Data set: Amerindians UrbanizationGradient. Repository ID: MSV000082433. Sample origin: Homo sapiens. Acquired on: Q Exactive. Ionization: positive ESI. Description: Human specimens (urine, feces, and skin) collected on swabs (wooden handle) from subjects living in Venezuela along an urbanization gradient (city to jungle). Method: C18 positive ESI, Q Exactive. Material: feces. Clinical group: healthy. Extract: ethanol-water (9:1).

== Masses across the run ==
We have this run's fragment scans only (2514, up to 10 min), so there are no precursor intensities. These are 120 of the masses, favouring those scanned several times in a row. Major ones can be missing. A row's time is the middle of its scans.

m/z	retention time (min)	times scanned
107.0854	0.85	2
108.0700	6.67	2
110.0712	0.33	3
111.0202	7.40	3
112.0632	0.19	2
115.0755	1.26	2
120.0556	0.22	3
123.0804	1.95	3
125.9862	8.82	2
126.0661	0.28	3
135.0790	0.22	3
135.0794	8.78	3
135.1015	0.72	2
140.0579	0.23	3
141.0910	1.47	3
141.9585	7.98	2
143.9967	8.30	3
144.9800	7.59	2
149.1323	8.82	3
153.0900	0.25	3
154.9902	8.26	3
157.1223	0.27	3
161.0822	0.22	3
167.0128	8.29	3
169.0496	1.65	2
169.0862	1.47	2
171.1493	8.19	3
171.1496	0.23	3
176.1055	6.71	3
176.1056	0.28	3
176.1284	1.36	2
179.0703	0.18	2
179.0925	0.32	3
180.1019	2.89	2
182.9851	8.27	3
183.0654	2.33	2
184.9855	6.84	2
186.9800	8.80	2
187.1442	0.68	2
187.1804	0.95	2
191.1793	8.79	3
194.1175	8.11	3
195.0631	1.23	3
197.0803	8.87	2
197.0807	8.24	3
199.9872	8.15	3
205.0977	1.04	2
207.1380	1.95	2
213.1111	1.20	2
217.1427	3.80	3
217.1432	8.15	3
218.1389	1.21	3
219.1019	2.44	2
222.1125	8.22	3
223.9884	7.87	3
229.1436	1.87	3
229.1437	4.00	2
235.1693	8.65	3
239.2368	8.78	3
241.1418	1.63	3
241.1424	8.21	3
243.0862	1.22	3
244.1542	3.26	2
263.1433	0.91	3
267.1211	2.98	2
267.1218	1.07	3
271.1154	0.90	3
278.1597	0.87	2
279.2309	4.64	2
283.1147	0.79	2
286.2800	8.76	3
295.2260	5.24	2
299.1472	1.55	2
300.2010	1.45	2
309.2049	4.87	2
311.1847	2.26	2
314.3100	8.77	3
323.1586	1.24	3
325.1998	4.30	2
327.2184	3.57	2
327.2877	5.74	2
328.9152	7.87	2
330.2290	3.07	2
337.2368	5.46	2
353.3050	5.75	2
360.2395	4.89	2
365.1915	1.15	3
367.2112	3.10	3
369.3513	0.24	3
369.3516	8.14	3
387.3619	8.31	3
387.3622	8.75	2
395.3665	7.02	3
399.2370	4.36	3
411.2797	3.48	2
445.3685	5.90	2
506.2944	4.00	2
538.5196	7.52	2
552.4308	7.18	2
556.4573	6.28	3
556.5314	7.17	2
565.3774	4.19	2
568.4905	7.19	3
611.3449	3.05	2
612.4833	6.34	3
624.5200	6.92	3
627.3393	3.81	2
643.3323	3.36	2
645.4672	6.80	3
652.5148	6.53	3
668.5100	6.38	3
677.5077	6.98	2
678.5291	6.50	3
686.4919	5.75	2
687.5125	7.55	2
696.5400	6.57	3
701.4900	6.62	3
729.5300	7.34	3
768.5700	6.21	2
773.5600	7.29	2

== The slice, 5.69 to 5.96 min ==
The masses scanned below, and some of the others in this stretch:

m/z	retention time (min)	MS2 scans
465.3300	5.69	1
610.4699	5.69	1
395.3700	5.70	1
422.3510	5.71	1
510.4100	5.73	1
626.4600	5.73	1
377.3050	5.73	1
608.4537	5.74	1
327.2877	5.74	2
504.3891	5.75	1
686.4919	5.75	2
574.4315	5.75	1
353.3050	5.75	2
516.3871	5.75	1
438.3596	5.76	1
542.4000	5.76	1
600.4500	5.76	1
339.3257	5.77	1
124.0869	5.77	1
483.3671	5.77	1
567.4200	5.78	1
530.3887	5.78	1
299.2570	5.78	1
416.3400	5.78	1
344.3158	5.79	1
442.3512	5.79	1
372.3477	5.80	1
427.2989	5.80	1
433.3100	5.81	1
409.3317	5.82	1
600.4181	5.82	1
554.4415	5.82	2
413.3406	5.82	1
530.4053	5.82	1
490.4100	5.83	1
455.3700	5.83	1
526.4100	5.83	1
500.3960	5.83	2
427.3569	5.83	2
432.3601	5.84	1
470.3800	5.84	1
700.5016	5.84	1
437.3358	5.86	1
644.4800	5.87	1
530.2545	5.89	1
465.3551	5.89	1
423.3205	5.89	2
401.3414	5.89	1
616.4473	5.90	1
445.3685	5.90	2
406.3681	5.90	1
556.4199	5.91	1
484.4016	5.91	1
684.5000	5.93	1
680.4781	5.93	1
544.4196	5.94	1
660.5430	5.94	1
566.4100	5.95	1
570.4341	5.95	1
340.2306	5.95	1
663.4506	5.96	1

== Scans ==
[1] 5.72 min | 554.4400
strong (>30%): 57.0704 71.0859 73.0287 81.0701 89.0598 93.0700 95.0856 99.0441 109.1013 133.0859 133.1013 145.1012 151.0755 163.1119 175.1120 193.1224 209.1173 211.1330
Likely formula C32H56O6 ([M+NH4]+, ion C32H60NO6+). This scan alone may not settle the call. Confidence 0.79.
Annotated peaks: m/z 211.1330 C12H19O3+; m/z 209.1173 C12H17O3+; m/z 193.1224 C12H17O2+; m/z 175.1120 C12H15O+; m/z 163.1119 C11H15O+; m/z 151.0755 C9H11O2+; m/z 145.1012 C11H13+; m/z 109.1013 C8H13+; m/z 99.0441 C5H7O2+; m/z 95.0856 C7H11+; m/z 93.0700 C7H9+; m/z 81.0701 C6H9+; m/z 73.0287 C3H5O2+; m/z 71.0859 C5H11+; m/z 57.0704 C4H9+

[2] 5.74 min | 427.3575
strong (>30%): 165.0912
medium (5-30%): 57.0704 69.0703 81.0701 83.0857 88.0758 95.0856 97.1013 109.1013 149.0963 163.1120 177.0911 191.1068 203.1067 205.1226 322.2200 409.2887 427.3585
Tentatively CC(C)=CCCC(C)=CCCC(C)CCCC1(C)CCc2c(C)c(O)c(C)c(C)c2O1 or a related isomer (C29H46O2, [M+H]+). Confidence 0.51. Likely class: Prenol lipids.
Annotated peaks: m/z 427.3585 C29H47O2+ (precursor); m/z 205.1226 C13H17O2+; m/z 203.1067 C13H15O2+; m/z 191.1068 C12H15O2+; m/z 177.0911 C11H13O2+; m/z 165.0912 C10H13O2+; m/z 163.1120 C11H15O+; m/z 149.0963 C10H13O+; m/z 109.1013 C8H13+; m/z 97.1013 C7H13+; m/z 95.0856 C7H11+; m/z 83.0857 C6H11+; m/z 81.0701 C6H9+; m/z 69.0703 C5H9+; m/z 57.0704 C4H9+
Candidates for C29H46O2 [M+H]+, with the chance of each: CC(C)=CCCC(C)=CCCC(C)CCCC1(C)CCc2c(C)c(O)c(C)c(C)c2O1 0.48; none of these 0.52

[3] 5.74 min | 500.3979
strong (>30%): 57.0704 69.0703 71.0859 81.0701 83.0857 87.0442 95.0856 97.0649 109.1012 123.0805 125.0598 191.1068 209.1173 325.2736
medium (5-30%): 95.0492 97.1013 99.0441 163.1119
Fragments with one fitting formula: 163.1119 C11H15O+, 125.0598 C7H9O2+, 109.1012 C8H13+, 99.0441 C5H7O2+, 97.1013 C7H13+, 97.0649 C6H9O+, 95.0856 C7H11+, 95.0492 C6H7O+, 87.0442 C4H7O2+, 83.0857 C6H11+, 81.0701 C6H9+, 71.0859 C5H11+, 69.0703 C5H9+, 57.0704 C4H9+.

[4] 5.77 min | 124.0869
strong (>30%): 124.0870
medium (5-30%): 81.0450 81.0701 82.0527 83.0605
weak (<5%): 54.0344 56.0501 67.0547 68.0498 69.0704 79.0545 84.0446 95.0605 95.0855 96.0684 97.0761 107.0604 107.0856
Composition C6H10N3+; not identified further. Confidence 1.00.
Annotated peaks: m/z 124.0870 C6H10N3+ (precursor); m/z 107.0604 C6H7N2+; m/z 97.0761 C5H9N2+; m/z 95.0605 C5H7N2+; m/z 83.0605 C4H7N2+; m/z 81.0450 C4H5N2+; m/z 69.0704 C5H9+; m/z 68.0498 C4H6N+; m/z 67.0547 C5H7+; m/z 56.0501 C3H6N+; m/z 54.0344 C3H4N+

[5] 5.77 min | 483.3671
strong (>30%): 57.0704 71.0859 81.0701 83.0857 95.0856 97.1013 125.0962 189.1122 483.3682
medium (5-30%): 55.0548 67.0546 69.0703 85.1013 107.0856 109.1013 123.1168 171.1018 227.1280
Composition C28H51O6+; not identified further. Possibly formed in the source. Confidence 0.92.
Annotated peaks: m/z 483.3682 C28H51O6+ (precursor); m/z 227.1280 C12H19O4+; m/z 189.1122 C9H17O4+; m/z 171.1018 C9H15O3+; m/z 123.1168 C9H15+; m/z 109.1013 C8H13+; m/z 107.0856 C8H11+; m/z 97.1013 C7H13+; m/z 95.0856 C7H11+; m/z 85.1013 C6H13+; m/z 83.0857 C6H11+; m/z 81.0701 C6H9+; m/z 71.0859 C5H11+; m/z 69.0703 C5H9+; m/z 67.0546 C5H7+; m/z 57.0704 C4H9+; m/z 55.0548 C4H7+

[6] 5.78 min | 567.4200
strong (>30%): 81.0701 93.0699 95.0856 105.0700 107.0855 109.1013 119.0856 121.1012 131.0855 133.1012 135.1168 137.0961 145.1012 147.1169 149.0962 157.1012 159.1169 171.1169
Likely formula C40H54O2 ([M+H]+, ion C40H55O2+). Confidence 0.83. Likely class: Prenol lipids.
Annotated peaks: m/z 171.1169 C13H15+; m/z 159.1169 C12H15+; m/z 157.1012 C12H13+; m/z 149.0962 C10H13O+; m/z 147.1169 C11H15+; m/z 145.1012 C11H13+; m/z 137.0961 C9H13O+; m/z 135.1168 C10H15+; m/z 131.0855 C10H11+; m/z 119.0856 C9H11+; m/z 109.1013 C8H13+; m/z 107.0855 C8H11+; m/z 105.0700 C8H9+; m/z 95.0856 C7H11+; m/z 93.0699 C7H9+; m/z 81.0701 C6H9+
Candidates for C40H54O2 [M+H]+, with the chance of each: Diatoxanthin, CC(C#CC1=C(C)CC(O)CC1(C)C)=CC=CC(C)=CC=CC=C(C)C=CC=C(C)C=CC1=C(C)CC(O)CC1(C)C 0.10; none of these 0.90

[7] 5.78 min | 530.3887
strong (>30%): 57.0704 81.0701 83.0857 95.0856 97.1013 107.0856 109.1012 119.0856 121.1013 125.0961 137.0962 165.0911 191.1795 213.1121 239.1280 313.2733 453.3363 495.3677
Fragments with one fitting formula: 137.0962 C9H13O+, 119.0856 C9H11+, 109.1012 C8H13+, 107.0856 C8H11+, 97.1013 C7H13+, 95.0856 C7H11+, 83.0857 C6H11+, 81.0701 C6H9+, 57.0704 C4H9+.

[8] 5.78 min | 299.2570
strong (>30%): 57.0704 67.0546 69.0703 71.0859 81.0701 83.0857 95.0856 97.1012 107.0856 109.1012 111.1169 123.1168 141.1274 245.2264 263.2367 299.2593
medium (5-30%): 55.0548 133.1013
Composition C18H35O3+; not identified further. Confidence 1.00. Likely class: Fatty Acyls.
Annotated peaks: m/z 299.2593 C18H35O3+ (precursor); m/z 263.2367 C18H31O+; m/z 245.2264 C18H29+; m/z 141.1274 C9H17O+; m/z 123.1168 C9H15+; m/z 111.1169 C8H15+; m/z 109.1012 C8H13+; m/z 107.0856 C8H11+; m/z 97.1012 C7H13+; m/z 95.0856 C7H11+; m/z 83.0857 C6H11+; m/z 81.0701 C6H9+; m/z 71.0859 C5H11+; m/z 69.0703 C5H9+; m/z 67.0546 C5H7+; m/z 57.0704 C4H9+; m/z 55.0548 C4H7+

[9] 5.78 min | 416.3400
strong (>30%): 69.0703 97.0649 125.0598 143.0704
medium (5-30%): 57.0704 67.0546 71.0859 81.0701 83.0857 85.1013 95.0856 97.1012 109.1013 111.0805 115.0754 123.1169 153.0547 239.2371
Likely formula C23H42O5 ([M+NH4]+, ion C23H46NO5+). Confidence 0.98.
Annotated peaks: m/z 239.2371 C16H31O+; m/z 153.0547 C8H9O3+; m/z 143.0704 C7H11O3+; m/z 125.0598 C7H9O2+; m/z 123.1169 C9H15+; m/z 115.0754 C6H11O2+; m/z 111.0805 C7H11O+; m/z 109.1013 C8H13+; m/z 97.1012 C7H13+; m/z 97.0649 C6H9O+; m/z 95.0856 C7H11+; m/z 85.1013 C6H13+; m/z 83.0857 C6H11+; m/z 81.0701 C6H9+; m/z 71.0859 C5H11+; m/z 69.0703 C5H9+; m/z 67.0546 C5H7+; m/z 57.0704 C4H9+

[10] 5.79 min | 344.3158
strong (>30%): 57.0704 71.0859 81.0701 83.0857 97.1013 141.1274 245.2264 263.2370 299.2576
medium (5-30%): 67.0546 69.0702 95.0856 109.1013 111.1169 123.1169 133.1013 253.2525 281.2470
Composition C20H42NO3+; not identified further. Confidence 1.00.
Annotated peaks: m/z 299.2576 C18H35O3+; m/z 281.2470 C18H33O2+; m/z 263.2370 C18H31O+; m/z 253.2525 C17H33O+; m/z 245.2264 C18H29+; m/z 141.1274 C9H17O+; m/z 123.1169 C9H15+; m/z 111.1169 C8H15+; m/z 109.1013 C8H13+; m/z 97.1013 C7H13+; m/z 95.0856 C7H11+; m/z 83.0857 C6H11+; m/z 81.0701 C6H9+; m/z 71.0859 C5H11+; m/z 69.0702 C5H9+; m/z 67.0546 C5H7+; m/z 57.0704 C4H9+

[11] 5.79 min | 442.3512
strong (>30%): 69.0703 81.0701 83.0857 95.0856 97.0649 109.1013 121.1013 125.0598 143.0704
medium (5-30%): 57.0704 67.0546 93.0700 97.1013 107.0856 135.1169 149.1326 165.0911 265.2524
Likely formula C25H44O5 ([M+NH4]+, ion C25H48NO5+). Confidence 0.98.
Annotated peaks: m/z 265.2524 C18H33O+; m/z 165.0911 C10H13O2+; m/z 149.1326 C11H17+; m/z 143.0704 C7H11O3+; m/z 135.1169 C10H15+; m/z 125.0598 C7H9O2+; m/z 109.1013 C8H13+; m/z 107.0856 C8H11+; m/z 97.1013 C7H13+; m/z 97.0649 C6H9O+; m/z 95.0856 C7H11+; m/z 93.0700 C7H9+; m/z 83.0857 C6H11+; m/z 81.0701 C6H9+; m/z 69.0703 C5H9+; m/z 67.0546 C5H7+; m/z 57.0704 C4H9+

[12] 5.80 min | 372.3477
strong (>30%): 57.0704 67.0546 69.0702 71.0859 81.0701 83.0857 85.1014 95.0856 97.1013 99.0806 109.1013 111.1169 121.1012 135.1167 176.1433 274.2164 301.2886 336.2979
Composition C22H46NO3+; not identified further. Confidence 0.99.
Annotated peaks: m/z 301.2886 C22H37+; m/z 176.1433 C12H18N+; m/z 135.1167 C10H15+; m/z 111.1169 C8H15+; m/z 109.1013 C8H13+; m/z 99.0806 C6H11O+; m/z 97.1013 C7H13+; m/z 95.0856 C7H11+; m/z 85.1014 C6H13+; m/z 83.0857 C6H11+; m/z 81.0701 C6H9+; m/z 71.0859 C5H11+; m/z 69.0702 C5H9+; m/z 67.0546 C5H7+; m/z 57.0704 C4H9+

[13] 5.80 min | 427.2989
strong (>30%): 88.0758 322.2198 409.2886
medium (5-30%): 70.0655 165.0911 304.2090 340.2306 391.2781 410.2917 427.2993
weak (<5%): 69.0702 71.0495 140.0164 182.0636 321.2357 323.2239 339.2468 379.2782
Likely formula C23H42N2O3S ([M+H]+, ion C23H43N2O3S+). Confidence 0.80.
Annotated peaks: m/z 427.2993 C23H43N2O3S+ (precursor); m/z 409.2886 C23H41N2O2S+; m/z 391.2781 C23H39N2OS+; m/z 340.2306 C19H34NO2S+; m/z 322.2198 C19H32NOS+; m/z 321.2357 C19H33N2S+; m/z 165.0911 C10H13O2+; m/z 140.0164 C6H6NOS+; m/z 88.0758 C4H10NO+; m/z 70.0655 C4H8N+

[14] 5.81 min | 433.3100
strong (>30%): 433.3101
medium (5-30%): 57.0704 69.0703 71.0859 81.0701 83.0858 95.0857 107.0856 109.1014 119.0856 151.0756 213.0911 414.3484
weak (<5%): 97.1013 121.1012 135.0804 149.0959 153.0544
Candidate ion formulas, none certain: C30H41O2+, score 0.62. If C30H41O2+: fragments: 213.0911 C14H13O2+, 151.0756 C9H11O2+, 149.0959 C10H13O+, 135.0804 C9H11O+, 119.0856 C9H11+, 109.1014 C8H13+, 107.0856 C8H11+, 97.1013 C7H13+, 95.0857 C7H11+, 83.0858 C6H11+, 81.0701 C6H9+, 71.0859 C5H11+, 69.0703 C5H9+, 57.0704 C4H9+.

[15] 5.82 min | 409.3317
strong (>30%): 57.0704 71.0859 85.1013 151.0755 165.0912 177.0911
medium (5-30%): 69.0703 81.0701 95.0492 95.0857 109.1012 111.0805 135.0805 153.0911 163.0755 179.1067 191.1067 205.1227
Composition C25H45O4+; not identified further. This scan alone may not settle the call. Confidence 0.92.
Annotated peaks: m/z 205.1227 C13H17O2+; m/z 191.1067 C12H15O2+; m/z 179.1067 C11H15O2+; m/z 177.0911 C11H13O2+; m/z 165.0912 C10H13O2+; m/z 163.0755 C10H11O2+; m/z 153.0911 C9H13O2+; m/z 151.0755 C9H11O2+; m/z 135.0805 C9H11O+; m/z 111.0805 C7H11O+; m/z 109.1012 C8H13+; m/z 95.0857 C7H11+; m/z 95.0492 C6H7O+; m/z 85.1013 C6H13+; m/z 81.0701 C6H9+; m/z 71.0859 C5H11+; m/z 69.0703 C5H9+; m/z 57.0704 C4H9+

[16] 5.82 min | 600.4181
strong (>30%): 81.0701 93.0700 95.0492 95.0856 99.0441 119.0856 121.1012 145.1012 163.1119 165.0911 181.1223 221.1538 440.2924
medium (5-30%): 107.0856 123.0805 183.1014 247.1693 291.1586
Candidate ion formulas, none certain: C36H59NO4P+, score 0.21. Fragments with one fitting formula: 163.1119 C11H15O+, 145.1012 C11H13+, 119.0856 C9H11+, 107.0856 C8H11+, 99.0441 C5H7O2+, 95.0856 C7H11+, 95.0492 C6H7O+, 93.0700 C7H9+, 81.0701 C6H9+.

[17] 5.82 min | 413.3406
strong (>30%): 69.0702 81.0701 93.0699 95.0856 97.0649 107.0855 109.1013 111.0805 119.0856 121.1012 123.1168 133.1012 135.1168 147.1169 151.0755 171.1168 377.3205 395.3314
Composition C28H45O2+; not identified further. Confidence 1.00.
Annotated peaks: m/z 395.3314 C28H43O+; m/z 377.3205 C28H41+; m/z 171.1168 C13H15+; m/z 151.0755 C9H11O2+; m/z 147.1169 C11H15+; m/z 135.1168 C10H15+; m/z 123.1168 C9H15+; m/z 119.0856 C9H11+; m/z 111.0805 C7H11O+; m/z 109.1013 C8H13+; m/z 107.0855 C8H11+; m/z 97.0649 C6H9O+; m/z 95.0856 C7H11+; m/z 93.0699 C7H9+; m/z 81.0701 C6H9+; m/z 69.0702 C5H9+
Candidates for C28H44O2 [M+H]+, with the chance of each: 1alpha-hydroxyvitamin D2, C=C1C(=CC=C2CCCC3(C)C2CCC3C(C)C=CC(C)C(C)C)CC(O)CC1O 0.11; 3beta-hydroxyergosta-8,24(28)-dien-7-one, C=C(CCC(C)C1CCC2C3=C(CCC21C)C1(C)CCC(O)CC1CC3=O)C(C)C 0.05; none of these 0.84

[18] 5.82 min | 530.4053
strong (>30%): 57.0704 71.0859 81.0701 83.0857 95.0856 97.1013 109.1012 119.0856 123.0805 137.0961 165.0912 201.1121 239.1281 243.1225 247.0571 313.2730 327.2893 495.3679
Likely formula C29H52O7 ([M+NH4]+, ion C29H56NO7+). Confidence 0.99.
Annotated peaks: m/z 495.3679 C29H51O6+; m/z 327.2893 C20H39O3+; m/z 313.2730 C19H37O3+; m/z 243.1225 C12H19O5+; m/z 239.1281 C13H19O4+; m/z 201.1121 C10H17O4+; m/z 165.0912 C10H13O2+; m/z 137.0961 C9H13O+; m/z 119.0856 C9H11+; m/z 109.1012 C8H13+; m/z 97.1013 C7H13+; m/z 95.0856 C7H11+; m/z 83.0857 C6H11+; m/z 81.0701 C6H9+; m/z 71.0859 C5H11+; m/z 57.0704 C4H9+

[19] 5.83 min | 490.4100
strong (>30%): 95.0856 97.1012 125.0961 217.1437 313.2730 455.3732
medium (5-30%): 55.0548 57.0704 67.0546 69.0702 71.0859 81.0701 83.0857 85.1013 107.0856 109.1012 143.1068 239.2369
Tentative composition C27H56NO6+.
Annotated peaks: m/z 455.3732 C27H51O5+; m/z 313.2730 C19H37O3+; m/z 239.2369 C16H31O+; m/z 217.1437 C11H21O4+; m/z 143.1068 C8H15O2+; m/z 109.1012 C8H13+; m/z 107.0856 C8H11+; m/z 97.1012 C7H13+; m/z 95.0856 C7H11+; m/z 85.1013 C6H13+; m/z 83.0857 C6H11+; m/z 81.0701 C6H9+; m/z 71.0859 C5H11+; m/z 69.0702 C5H9+; m/z 67.0546 C5H7+; m/z 57.0704 C4H9+; m/z 55.0548 C4H7+

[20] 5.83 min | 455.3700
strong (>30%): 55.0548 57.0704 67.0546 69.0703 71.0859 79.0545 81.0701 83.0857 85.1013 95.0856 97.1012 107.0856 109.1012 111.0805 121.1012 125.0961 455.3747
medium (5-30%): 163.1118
Fragments with one fitting formula: 111.0805 C7H11O+, 109.1012 C8H13+, 107.0856 C8H11+, 97.1012 C7H13+, 95.0856 C7H11+, 85.1013 C6H13+, 83.0857 C6H11+, 81.0701 C6H9+, 79.0545 C6H7+, 71.0859 C5H11+, 69.0703 C5H9+, 67.0546 C5H7+, 57.0704 C4H9+, 55.0548 C4H7+.

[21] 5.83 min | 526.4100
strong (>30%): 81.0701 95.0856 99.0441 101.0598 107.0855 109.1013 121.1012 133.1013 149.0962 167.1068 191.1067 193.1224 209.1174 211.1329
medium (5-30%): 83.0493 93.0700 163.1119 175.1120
Likely formula C30H52O6 ([M+NH4]+, ion C30H56NO6+). Confidence 0.74.
Annotated peaks: m/z 211.1329 C12H19O3+; m/z 209.1174 C12H17O3+; m/z 193.1224 C12H17O2+; m/z 191.1067 C12H15O2+; m/z 175.1120 C12H15O+; m/z 167.1068 C10H15O2+; m/z 163.1119 C11H15O+; m/z 149.0962 C10H13O+; m/z 109.1013 C8H13+; m/z 107.0855 C8H11+; m/z 101.0598 C5H9O2+; m/z 99.0441 C5H7O2+; m/z 95.0856 C7H11+; m/z 93.0700 C7H9+; m/z 83.0493 C5H7O+; m/z 81.0701 C6H9+

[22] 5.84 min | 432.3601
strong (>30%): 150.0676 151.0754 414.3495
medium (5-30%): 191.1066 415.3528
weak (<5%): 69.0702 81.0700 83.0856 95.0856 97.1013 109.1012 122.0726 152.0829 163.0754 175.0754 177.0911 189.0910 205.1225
Candidate ion formulas, none certain: C26H46N3O2+, score 0.50. The first would be C26H45N3O2 as [M+H]+. If C26H46N3O2+: assigned ions: 414.3495 C26H44N3O+, 191.1066 C12H15O2+, 152.0829 C7H10N3O+, 151.0754 C9H11O2+. Mass differences fit H2O to 414.3495.

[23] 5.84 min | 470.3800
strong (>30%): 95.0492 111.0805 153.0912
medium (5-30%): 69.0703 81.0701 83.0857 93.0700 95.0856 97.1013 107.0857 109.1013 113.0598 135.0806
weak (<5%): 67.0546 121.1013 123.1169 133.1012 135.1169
Fragments with one fitting formula: 135.0806 C9H11O+, 113.0598 C6H9O2+, 111.0805 C7H11O+, 109.1013 C8H13+, 107.0857 C8H11+, 97.1013 C7H13+, 95.0856 C7H11+, 95.0492 C6H7O+, 93.0700 C7H9+, 83.0857 C6H11+, 81.0701 C6H9+, 69.0703 C5H9+.

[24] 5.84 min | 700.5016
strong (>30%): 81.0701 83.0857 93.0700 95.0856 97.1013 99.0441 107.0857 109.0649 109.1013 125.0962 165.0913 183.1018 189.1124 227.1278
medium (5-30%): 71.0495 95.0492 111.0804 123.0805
Tentative composition C38H70NO10+.
Annotated peaks: m/z 227.1278 C12H19O4+; m/z 189.1124 C9H17O4+; m/z 183.1018 C10H15O3+; m/z 165.0913 C10H13O2+; m/z 111.0804 C7H11O+; m/z 109.1013 C8H13+; m/z 109.0649 C7H9O+; m/z 107.0857 C8H11+; m/z 99.0441 C5H7O2+; m/z 97.1013 C7H13+; m/z 95.0856 C7H11+; m/z 95.0492 C6H7O+; m/z 93.0700 C7H9+; m/z 83.0857 C6H11+; m/z 81.0701 C6H9+; m/z 71.0495 C4H7O+

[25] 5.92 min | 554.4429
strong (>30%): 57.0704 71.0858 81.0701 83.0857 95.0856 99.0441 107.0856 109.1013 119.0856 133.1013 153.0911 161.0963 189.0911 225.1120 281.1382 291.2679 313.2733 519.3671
Likely formula C32H56O6 ([M+NH4]+, ion C32H60NO6+). This scan alone may not settle the call. Confidence 0.71.
Annotated peaks: m/z 313.2733 C19H37O3+; m/z 291.2679 C20H35O+; m/z 281.1382 C15H21O5+; m/z 225.1120 C12H17O4+; m/z 189.0911 C12H13O2+; m/z 161.0963 C11H13O+; m/z 153.0911 C9H13O2+; m/z 119.0856 C9H11+; m/z 109.1013 C8H13+; m/z 107.0856 C8H11+; m/z 99.0441 C5H7O2+; m/z 95.0856 C7H11+; m/z 83.0857 C6H11+; m/z 81.0701 C6H9+; m/z 71.0858 C5H11+; m/z 57.0704 C4H9+

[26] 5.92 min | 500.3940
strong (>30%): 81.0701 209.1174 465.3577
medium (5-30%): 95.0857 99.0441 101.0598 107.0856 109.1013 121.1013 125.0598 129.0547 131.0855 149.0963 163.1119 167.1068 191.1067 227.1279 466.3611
Likely formula C28H50O6 ([M+NH4]+, ion C28H54NO6+). Confidence 0.99.
Annotated peaks: m/z 465.3577 C28H49O5+; m/z 227.1279 C12H19O4+; m/z 209.1174 C12H17O3+; m/z 191.1067 C12H15O2+; m/z 167.1068 C10H15O2+; m/z 163.1119 C11H15O+; m/z 149.0963 C10H13O+; m/z 131.0855 C10H11+; m/z 129.0547 C6H9O3+; m/z 125.0598 C7H9O2+; m/z 109.1013 C8H13+; m/z 107.0856 C8H11+; m/z 101.0598 C5H9O2+; m/z 99.0441 C5H7O2+; m/z 95.0857 C7H11+; m/z 81.0701 C6H9+

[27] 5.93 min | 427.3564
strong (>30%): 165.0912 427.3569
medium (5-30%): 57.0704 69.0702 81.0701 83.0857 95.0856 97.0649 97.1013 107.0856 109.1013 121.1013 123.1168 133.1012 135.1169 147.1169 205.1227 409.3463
Tentative composition C29H47O2+. Confidence 0.72.
Annotated peaks: m/z 427.3569 C29H47O2+ (precursor); m/z 409.3463 C29H45O+; m/z 205.1227 C13H17O2+; m/z 165.0912 C10H13O2+; m/z 147.1169 C11H15+; m/z 135.1169 C10H15+; m/z 123.1168 C9H15+; m/z 109.1013 C8H13+; m/z 107.0856 C8H11+; m/z 97.1013 C7H13+; m/z 97.0649 C6H9O+; m/z 95.0856 C7H11+; m/z 83.0857 C6H11+; m/z 81.0701 C6H9+; m/z 69.0702 C5H9+; m/z 57.0704 C4H9+

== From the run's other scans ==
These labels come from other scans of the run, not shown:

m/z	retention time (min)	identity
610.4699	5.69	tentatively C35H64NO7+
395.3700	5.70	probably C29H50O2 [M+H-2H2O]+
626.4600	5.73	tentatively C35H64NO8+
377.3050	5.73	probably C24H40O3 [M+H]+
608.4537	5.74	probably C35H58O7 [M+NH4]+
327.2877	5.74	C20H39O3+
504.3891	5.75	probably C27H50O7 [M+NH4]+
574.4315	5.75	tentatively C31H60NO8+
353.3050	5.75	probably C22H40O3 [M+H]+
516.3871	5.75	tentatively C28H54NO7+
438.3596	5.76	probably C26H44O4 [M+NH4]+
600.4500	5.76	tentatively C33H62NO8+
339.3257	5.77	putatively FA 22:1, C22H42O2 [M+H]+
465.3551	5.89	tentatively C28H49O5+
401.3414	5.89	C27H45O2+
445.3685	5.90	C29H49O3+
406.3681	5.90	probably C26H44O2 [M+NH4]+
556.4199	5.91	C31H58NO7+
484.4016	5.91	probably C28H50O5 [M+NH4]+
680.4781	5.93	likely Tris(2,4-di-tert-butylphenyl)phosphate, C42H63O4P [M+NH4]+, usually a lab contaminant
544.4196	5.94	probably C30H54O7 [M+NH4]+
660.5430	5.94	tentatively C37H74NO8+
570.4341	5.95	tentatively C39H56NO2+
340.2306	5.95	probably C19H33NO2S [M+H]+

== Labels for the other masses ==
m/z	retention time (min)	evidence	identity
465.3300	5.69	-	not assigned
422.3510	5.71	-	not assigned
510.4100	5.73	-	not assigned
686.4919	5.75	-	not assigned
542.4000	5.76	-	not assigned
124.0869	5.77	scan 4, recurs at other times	C6H10N3+ (perhaps background, or a peak's tail)
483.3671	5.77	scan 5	probably C28H51O6+
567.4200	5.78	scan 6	probably C40H54O2 [M+H]+
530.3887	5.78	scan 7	not assigned
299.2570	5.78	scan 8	C18H35O3+
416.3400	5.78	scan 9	probably C23H42O5 [M+NH4]+
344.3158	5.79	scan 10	C20H42NO3+
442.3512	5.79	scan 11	probably C25H44O5 [M+NH4]+
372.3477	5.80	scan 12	C22H46NO3+
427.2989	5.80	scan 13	probably C23H42N2O3S [M+H]+
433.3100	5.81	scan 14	not assigned
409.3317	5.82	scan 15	probably C25H45O4+
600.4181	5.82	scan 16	not assigned
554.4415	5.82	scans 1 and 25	probably C32H56O6 [M+NH4]+
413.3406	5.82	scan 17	C28H45O2+
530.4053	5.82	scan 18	probably C29H52O7 [M+NH4]+
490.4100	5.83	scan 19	tentatively C27H56NO6+
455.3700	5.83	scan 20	not assigned
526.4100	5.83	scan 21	probably C30H52O6 [M+NH4]+
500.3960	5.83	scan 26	probably C28H50O6 [M+NH4]+
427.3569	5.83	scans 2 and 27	tentatively CC(C)=CCCC(C)=CCCC(C)CCCC1(C)CCc2c(C)c(O)c(C)c(C)c2O1 or an isomer, C29H46O2 [M+H]+
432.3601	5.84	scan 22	not assigned
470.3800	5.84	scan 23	not assigned
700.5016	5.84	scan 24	tentatively C38H70NO10+
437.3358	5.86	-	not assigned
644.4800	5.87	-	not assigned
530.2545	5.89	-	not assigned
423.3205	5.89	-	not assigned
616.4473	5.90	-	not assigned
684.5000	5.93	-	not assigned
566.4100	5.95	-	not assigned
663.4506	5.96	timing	probably [M+H]+ of the molecule that gives 680.4781 (likely Tris(2,4-di-tert-butylphenyl)phosphate), usually a lab contaminant

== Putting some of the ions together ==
- At 5.93 min, 2 masses probably come from one molecule, likely Tris(2,4-di-tert-butylphenyl)phosphate (C42H63O4P), usually a lab contaminant: 680.4781 [M+NH4]+ and 663.4506 [M+H]+.